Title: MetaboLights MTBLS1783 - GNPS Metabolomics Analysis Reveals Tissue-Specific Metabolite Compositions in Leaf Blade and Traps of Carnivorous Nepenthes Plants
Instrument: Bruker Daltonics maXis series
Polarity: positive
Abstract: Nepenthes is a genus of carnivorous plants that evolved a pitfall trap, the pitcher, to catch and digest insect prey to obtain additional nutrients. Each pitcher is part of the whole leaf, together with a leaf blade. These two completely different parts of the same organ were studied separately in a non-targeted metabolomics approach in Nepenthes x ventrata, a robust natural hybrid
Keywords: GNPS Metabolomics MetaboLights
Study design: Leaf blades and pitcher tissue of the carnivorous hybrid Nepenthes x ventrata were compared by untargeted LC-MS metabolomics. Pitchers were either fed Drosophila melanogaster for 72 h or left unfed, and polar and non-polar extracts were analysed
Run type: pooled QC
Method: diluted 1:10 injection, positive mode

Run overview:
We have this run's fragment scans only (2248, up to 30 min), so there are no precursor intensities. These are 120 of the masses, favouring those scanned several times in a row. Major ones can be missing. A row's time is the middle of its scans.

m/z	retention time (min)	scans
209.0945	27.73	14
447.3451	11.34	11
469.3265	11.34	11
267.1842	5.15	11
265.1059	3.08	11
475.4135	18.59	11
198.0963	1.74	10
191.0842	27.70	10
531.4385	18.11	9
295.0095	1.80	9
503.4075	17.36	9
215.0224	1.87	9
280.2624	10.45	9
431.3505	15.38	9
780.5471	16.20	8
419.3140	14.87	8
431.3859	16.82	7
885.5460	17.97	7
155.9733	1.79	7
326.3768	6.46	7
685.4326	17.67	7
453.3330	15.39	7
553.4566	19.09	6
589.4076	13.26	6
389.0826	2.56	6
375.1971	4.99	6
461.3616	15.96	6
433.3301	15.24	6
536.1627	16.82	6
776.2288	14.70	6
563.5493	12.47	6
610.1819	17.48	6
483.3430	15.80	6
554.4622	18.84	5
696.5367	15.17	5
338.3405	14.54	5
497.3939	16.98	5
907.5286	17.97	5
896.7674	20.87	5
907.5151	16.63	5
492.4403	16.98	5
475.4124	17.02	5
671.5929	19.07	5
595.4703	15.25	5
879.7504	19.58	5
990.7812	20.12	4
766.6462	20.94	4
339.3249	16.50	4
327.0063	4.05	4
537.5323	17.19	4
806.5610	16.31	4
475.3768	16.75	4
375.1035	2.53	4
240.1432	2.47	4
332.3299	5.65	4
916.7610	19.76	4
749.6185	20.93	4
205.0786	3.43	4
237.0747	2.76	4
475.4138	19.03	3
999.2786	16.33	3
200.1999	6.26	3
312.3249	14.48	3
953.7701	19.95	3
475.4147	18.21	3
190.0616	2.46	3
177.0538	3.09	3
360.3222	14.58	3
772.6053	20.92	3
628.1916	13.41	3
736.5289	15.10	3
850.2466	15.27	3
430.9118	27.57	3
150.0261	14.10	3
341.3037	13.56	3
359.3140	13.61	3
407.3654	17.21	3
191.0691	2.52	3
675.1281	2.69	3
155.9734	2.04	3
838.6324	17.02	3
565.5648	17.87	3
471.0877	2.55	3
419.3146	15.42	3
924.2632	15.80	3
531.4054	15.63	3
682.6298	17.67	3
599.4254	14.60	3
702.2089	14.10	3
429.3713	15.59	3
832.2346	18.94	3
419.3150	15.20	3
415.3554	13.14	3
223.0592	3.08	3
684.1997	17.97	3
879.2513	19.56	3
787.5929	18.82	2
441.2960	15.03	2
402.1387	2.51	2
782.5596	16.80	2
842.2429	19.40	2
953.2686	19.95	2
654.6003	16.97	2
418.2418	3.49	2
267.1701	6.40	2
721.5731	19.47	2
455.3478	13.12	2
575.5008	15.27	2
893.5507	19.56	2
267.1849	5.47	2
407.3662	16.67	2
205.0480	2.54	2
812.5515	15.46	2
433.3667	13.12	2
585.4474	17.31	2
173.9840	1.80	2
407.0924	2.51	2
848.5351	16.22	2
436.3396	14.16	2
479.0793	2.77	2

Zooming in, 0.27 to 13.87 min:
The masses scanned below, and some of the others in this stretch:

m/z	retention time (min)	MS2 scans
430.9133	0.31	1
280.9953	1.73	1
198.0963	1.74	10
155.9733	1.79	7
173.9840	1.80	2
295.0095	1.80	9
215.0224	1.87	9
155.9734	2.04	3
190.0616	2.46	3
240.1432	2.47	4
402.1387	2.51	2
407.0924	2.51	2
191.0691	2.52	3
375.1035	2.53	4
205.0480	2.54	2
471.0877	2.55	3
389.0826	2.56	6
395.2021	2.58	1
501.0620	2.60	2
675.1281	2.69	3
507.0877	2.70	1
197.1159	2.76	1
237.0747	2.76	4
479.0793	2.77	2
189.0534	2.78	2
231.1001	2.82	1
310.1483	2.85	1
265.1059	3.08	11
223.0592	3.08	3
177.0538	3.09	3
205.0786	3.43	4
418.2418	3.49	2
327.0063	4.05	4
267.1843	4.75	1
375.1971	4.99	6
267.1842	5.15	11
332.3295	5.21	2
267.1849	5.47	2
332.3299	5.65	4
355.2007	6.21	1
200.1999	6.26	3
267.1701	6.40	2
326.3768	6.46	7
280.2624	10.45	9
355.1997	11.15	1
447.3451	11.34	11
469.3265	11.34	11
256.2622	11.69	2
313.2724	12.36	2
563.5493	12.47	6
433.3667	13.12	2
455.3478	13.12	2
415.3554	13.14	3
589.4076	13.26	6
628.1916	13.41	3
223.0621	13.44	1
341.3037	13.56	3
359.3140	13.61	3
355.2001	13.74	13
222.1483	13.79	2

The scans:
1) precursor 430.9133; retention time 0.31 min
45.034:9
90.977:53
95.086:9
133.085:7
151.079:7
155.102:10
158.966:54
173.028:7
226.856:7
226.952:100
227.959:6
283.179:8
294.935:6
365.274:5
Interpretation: Likely salt cluster ion. Confidence 0.80.

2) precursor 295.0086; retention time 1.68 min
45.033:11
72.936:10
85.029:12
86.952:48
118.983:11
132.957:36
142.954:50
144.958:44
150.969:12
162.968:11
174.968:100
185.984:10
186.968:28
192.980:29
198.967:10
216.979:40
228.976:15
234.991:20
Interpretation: Likely inorganic or metal-containing ion. Confidence 0.80.

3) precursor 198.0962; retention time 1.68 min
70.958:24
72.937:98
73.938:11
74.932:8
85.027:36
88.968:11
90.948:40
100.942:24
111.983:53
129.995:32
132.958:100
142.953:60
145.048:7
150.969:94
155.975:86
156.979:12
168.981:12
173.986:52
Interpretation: Likely inorganic or metal-containing ion. Confidence 0.80.

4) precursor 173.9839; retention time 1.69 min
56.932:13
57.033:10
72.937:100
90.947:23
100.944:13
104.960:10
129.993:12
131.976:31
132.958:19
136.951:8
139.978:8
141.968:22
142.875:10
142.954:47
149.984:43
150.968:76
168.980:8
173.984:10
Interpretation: Likely inorganic or metal-containing ion. Confidence 0.80.

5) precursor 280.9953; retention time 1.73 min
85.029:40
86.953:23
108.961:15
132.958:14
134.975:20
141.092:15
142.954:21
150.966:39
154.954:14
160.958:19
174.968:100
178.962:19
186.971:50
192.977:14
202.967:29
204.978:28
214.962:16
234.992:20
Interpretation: Likely inorganic or metal-containing ion. Confidence 0.65.

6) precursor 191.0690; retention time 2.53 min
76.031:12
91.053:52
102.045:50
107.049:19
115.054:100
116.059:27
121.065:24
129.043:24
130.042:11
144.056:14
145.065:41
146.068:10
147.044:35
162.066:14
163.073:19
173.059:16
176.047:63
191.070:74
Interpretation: C11H11O3+; most likely C11H10O3 as [M+H]+. No structure assigned. This scan alone may not settle the call. Confidence 0.92.
Annotated peaks:
- 191.070 C11H11O3+ precursor
- 176.047 C10H8O3+•
- 147.044 C9H7O2+ (loss of C2H4O)
- 145.065 C10H9O+ (loss of CH2O2)
- 130.042 C9H6O+•
- 121.065 C8H9O+ (loss of C3H2O2)
- 115.054 C9H7+ (loss of C2H4O3)
- 107.049 C7H7O+ (loss of C4H4O2)
- 76.031 C6H4+•

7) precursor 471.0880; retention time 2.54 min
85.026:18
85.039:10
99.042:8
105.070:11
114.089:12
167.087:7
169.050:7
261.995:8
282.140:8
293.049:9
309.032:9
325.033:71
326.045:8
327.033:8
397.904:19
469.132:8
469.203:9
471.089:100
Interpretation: [M+Na]+ of C21H20O11; a weak lead is quercitrin, CC1OC(Oc2c(-c3ccc(O)c(O)c3)oc3cc(O)cc(O)c3c2=O)C(O)C(O)C1O or something close to it. Confidence 0.56.
Annotated peaks:
- 471.089 C21H20NaO11+ precursor
- 327.033 C11H12NaO10+ (loss of C10H8O)
- 325.033 C15H10NaO7+ (loss of C6H10O4)
- 261.995 C8H6O10+•
- 169.050 C8H9O4+
- 105.070 C8H9+
- 99.042 C3H8NaO2+
- 85.026 C2H6NaO2+
Chance of each structure for C21H20O11 [M+Na]+:
- quercitrin, CC1OC(Oc2c(-c3ccc(O)c(O)c3)oc3cc(O)cc(O)c3c2=O)C(O)C(O)C1O 26%
- quercetin 3-O-rhamnofuranoside, CC(O)C1OC(Oc2c(-c3ccc(O)c(O)c3)oc3cc(O)cc(O)c3c2=O)C(O)C1O 5%
- CC1OC(Oc2c(-c3cccc(O)c3O)oc3cc(O)cc(O)c3c2=O)C(O)C(O)C1O 5%
- something else 64%

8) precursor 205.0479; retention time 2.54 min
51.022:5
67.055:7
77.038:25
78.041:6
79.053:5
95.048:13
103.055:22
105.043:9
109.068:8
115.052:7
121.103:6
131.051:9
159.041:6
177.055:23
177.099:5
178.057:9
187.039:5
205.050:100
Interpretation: Ion formula C11H9O4+; adduct and structure open.

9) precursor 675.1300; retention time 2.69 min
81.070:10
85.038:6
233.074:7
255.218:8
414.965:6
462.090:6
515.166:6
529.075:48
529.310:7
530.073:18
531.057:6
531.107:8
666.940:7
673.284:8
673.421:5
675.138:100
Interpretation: Mass differences fit C6H10O4 to 529.075. By mass alone: 81.070 C6H9+.

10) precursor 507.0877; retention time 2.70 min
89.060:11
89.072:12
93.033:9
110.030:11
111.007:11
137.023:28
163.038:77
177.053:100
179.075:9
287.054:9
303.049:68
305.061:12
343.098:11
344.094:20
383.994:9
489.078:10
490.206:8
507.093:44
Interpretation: Mass differences fit H2O to 489.078. By mass alone: 111.007 C5H3O3+, 89.060 C4H9O2+.

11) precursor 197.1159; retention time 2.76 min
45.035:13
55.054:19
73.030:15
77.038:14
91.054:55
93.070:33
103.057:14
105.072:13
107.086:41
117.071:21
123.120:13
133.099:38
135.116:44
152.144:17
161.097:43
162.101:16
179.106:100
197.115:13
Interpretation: [M+H]+ of C11H16O3; best candidate, uncertain: Loliolide, CC1(C)CC(O)CC2(C)OC(=O)C=C12. Confidence 0.58.
Annotated peaks:
- 179.106 C11H15O2+ (loss of H2O)
- 135.116 C10H15+ (loss of CH2O3)
- 107.086 C8H11+ (loss of C3H6O3)
- 93.070 C7H9+ (loss of C4H8O3)
- 91.054 C7H7+ (loss of C4H10O3)
- 77.038 C6H5+ (loss of C5H12O3)
- 55.054 C4H7+ (loss of C7H10O3)
Chance of each structure for C11H16O3 [M+H]+:
- Loliolide, CC1(C)CC(O)CC2(C)OC(=O)C=C12 58%
- something else 42%

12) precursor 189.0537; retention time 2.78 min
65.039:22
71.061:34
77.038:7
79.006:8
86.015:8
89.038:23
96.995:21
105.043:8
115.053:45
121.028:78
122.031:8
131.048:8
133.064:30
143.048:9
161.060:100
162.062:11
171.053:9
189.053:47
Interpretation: C11H9O3+; most likely C11H8O3 as [M+H]+. No structure assigned. This scan alone may not settle the call. Confidence 0.80.
Annotated peaks:
- 189.053 C11H9O3+ precursor
- 161.060 C10H9O2+ (loss of CO)
- 133.064 C9H9O+ (loss of C2O2)
- 121.028 C7H5O2+ (loss of C4H4O)
- 89.038 C7H5+ (loss of C4H4O3)
- 77.038 C6H5+ (loss of C5H4O3)
- 65.039 C5H5+ (loss of C6H4O3)
Chance of each structure for C11H8O3 [M+H]+:
- Plumbagin, CC1=CC(=O)c2c(O)cccc2C1=O 19%
- something else 81%

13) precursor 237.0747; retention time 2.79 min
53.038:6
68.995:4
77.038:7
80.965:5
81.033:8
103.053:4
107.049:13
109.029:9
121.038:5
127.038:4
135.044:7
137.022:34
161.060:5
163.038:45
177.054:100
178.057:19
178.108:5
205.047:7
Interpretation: Best ion formula, uncertain: C12H13O5+. This scan alone may not settle the call.

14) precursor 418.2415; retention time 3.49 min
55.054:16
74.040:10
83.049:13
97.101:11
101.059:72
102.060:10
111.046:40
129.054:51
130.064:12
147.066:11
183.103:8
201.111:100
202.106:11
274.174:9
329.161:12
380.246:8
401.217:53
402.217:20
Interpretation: Best ion formula, uncertain: C20H36NO8+. The call may need more than this one scan.

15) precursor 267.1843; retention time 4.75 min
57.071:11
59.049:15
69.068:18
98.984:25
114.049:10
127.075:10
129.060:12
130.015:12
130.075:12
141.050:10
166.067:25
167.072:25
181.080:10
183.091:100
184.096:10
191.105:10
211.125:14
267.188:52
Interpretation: By mass alone: 59.049 C3H7O+. Candidate ion formulas, none certain: C18H23N2+ 0.10.

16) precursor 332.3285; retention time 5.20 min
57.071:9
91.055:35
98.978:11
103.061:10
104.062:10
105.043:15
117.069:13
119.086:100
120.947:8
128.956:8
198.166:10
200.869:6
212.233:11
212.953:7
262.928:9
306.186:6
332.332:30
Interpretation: Ion formula C23H42N+; adduct and structure open. This scan alone may not settle the call. Confidence 0.93.
Annotated peaks:
- 332.332 C23H42N+ precursor
- 119.086 C9H11+
- 117.069 C9H9+
- 104.062 C8H8+•
- 91.055 C7H7+

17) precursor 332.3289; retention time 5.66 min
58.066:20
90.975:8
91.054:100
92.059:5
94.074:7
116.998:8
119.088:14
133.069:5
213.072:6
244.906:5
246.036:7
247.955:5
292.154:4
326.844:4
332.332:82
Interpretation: [M]+ of C23H42N; probably Benzyl-dimethyl-tetradecylammonium, CCCCCCCCCCCCCC[N+](C)(C)Cc1ccccc1 or a near isomer. Confidence 0.87. Class: Benzene and substituted derivatives. This scan alone may not settle the call.
Annotated peaks:
- 332.332 C23H42N+ precursor
- 91.054 C7H7+
- 58.066 C3H8N+

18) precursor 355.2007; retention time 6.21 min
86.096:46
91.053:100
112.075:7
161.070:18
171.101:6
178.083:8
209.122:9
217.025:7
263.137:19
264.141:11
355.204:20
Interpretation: Best ion formula, uncertain: C21H27N2O3+. This scan alone may not settle the call. Confidence 0.89.
Annotated peaks:
- 355.204 C21H27N2O3+ precursor
- 171.101 C9H15O3+ (loss of C12H12N2)
- 112.075 C6H10NO+
- 91.053 C7H7+
- 86.096 C5H12N+

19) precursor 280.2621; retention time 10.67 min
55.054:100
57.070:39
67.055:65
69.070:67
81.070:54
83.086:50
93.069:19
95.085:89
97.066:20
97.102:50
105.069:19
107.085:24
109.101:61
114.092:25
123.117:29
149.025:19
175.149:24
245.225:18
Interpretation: A weak lead: FA 18:2 amide, C18H33NO, [M+H]+. Confidence 0.64.
Annotated peaks:
- 123.117 C9H15+ (loss of C9H19NO)
- 114.092 C6H12NO+ (loss of C12H22)
- 109.101 C8H13+ (loss of C10H21NO)
- 107.085 C8H11+ (loss of C10H23NO)
- 105.069 C8H9+
- 97.102 C7H13+ (loss of C11H21NO)
- 97.066 C6H9O+ (loss of C12H25N)
- 95.085 C7H11+ (loss of C11H23NO)
- 93.069 C7H9+ (loss of C11H25NO)
- 83.086 C6H11+ (loss of C12H23NO)
- 81.070 C6H9+ (loss of C12H25NO)
- 69.070 C5H9+
- 67.055 C5H7+
- 57.070 C4H9+
- 55.054 C4H7+

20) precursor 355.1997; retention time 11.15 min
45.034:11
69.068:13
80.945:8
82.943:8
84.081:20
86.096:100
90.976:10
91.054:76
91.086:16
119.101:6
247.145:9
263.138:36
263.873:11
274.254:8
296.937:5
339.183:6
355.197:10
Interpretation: Best ion formula, uncertain: C21H27N2O3+. This scan alone may not settle the call. Confidence 0.83.
Annotated peaks:
- 247.145 C14H19N2O2+ (loss of C7H8O)
- 91.086 C3H11N2O+
- 91.054 C7H7+
- 86.096 C5H12N+
- 84.081 C5H10N+
- 45.034 C2H5O+

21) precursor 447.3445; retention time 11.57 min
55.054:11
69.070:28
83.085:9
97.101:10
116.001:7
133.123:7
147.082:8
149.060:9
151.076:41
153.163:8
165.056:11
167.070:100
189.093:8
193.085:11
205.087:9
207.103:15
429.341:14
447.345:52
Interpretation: Best ion formula, uncertain: C28H47O4+. This scan alone may not settle the call. Confidence 0.81.
Annotated peaks:
- 447.345 C28H47O4+ precursor
- 167.070 C9H11O3+
- 151.076 C9H11O2+
- 149.060 C9H9O2+
- 133.123 C7H17O2+
- 97.101 C7H13+
- 83.085 C6H11+
- 69.070 C5H9+
- 55.054 C4H7+

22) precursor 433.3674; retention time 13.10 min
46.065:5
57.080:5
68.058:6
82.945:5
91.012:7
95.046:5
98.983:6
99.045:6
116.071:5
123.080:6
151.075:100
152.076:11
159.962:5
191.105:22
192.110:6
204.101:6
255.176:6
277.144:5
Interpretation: By mass alone: 123.080 C8H11O+, 116.071 C5H10NO2+, 46.065 C2H8N+.

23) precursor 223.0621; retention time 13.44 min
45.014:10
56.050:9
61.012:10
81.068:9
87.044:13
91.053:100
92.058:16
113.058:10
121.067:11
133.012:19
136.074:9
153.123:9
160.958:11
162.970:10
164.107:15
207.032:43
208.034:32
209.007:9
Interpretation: By mass alone: 87.044 C4H7O2+, 56.050 C3H6N+.

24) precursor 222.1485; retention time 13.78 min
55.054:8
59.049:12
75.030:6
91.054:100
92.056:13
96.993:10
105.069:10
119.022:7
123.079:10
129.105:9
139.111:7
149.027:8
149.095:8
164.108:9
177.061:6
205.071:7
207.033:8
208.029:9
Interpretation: Best ion formula, uncertain: C13H20NO2+. Confidence 0.55.
Annotated peaks:
- 164.108 C10H14NO+ (loss of C3H6O)
- 139.111 C9H15O+ (loss of C4H5NO)
- 105.069 C8H9+ (loss of C5H11NO2)
- 91.054 C7H7+ (loss of C6H13NO2)
- 59.049 C3H7O+ (loss of C10H13NO)
- 55.054 C4H7+ (loss of C9H13NO2)

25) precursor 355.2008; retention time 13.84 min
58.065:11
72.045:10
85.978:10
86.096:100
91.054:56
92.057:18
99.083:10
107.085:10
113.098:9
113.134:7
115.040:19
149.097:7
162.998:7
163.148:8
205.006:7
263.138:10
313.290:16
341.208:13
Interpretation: Best ion formula, uncertain: C21H27N2O3+. This scan alone may not settle the call. Confidence 0.87.
Annotated peaks:
- 163.148 C12H19+ (loss of C9H8N2O3)
- 149.097 C10H13O+
- 115.040 C5H7O3+
- 107.085 C8H11+
- 91.054 C7H7+
- 86.096 C5H12N+
- 72.045 C3H6NO+
- 58.065 C3H8N+

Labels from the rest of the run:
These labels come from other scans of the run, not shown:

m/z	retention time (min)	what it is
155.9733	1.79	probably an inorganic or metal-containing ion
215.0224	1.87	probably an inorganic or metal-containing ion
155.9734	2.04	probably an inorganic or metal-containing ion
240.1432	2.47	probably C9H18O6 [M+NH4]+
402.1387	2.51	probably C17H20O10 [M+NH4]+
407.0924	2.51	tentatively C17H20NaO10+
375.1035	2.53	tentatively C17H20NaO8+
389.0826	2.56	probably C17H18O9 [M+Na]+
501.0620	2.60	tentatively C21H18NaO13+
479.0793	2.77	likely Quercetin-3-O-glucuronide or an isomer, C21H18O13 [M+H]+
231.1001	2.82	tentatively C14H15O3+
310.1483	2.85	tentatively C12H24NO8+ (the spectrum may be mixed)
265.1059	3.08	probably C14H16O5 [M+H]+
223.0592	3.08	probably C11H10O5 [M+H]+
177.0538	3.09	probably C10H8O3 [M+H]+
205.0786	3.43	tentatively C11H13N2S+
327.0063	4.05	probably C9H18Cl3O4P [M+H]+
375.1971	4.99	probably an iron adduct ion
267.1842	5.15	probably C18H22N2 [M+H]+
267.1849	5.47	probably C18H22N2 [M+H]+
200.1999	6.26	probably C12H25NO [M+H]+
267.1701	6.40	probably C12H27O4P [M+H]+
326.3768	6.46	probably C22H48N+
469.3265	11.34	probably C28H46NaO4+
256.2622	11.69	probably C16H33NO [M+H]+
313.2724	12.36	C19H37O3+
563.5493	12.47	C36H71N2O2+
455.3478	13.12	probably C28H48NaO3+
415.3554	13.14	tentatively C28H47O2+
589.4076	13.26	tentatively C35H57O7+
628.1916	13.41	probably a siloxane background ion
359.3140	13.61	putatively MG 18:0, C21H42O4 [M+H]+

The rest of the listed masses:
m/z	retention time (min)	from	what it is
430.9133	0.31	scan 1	probably a salt cluster ion
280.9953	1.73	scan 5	probably an inorganic or metal-containing ion
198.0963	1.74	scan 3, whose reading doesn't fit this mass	unassigned
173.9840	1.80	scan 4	probably an inorganic or metal-containing ion
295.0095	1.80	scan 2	probably an inorganic or metal-containing ion
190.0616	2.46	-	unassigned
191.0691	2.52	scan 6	probably C11H10O3 [M+H]+
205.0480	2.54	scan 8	probably C11H9O4+
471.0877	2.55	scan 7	tentatively quercitrin or an isomer, C21H20O11 [M+Na]+
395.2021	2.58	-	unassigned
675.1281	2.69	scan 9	unassigned
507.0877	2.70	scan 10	unassigned
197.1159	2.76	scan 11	tentatively Loliolide, C11H16O3 [M+H]+
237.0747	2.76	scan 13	tentatively C12H13O5+
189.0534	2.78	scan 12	probably C11H8O3 [M+H]+
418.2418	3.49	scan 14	tentatively C20H36NO8+
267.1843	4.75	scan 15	unassigned
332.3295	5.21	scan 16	probably C23H42N+
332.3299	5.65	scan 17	likely Benzyl-dimethyl-tetradecylammonium or an isomer, C23H42N [M]+, usually a lab contaminant
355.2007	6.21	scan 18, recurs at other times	tentatively C21H27N2O3+ (perhaps background, or a peak's tail)
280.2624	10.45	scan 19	tentatively FA 18:2 amide, C18H33NO [M+H]+
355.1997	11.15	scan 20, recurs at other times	tentatively C21H27N2O3+ (perhaps background, or a peak's tail)
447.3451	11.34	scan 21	tentatively C28H47O4+
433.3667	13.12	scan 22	unassigned
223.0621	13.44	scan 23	unassigned
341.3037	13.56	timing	probably [M+H-H2O]+ of the molecule that gives 359.3140 (putatively MG 18:0)
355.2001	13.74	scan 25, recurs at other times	tentatively C21H27N2O3+ (perhaps background, or a peak's tail)
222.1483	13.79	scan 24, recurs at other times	tentatively C13H20NO2+ (perhaps background, or a peak's tail)

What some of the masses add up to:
- At 13.61 min, 2 masses probably come from one molecule, putatively MG 18:0 (C21H42O4): 359.3140 [M+H]+ and 341.3037 [M+H-H2O]+.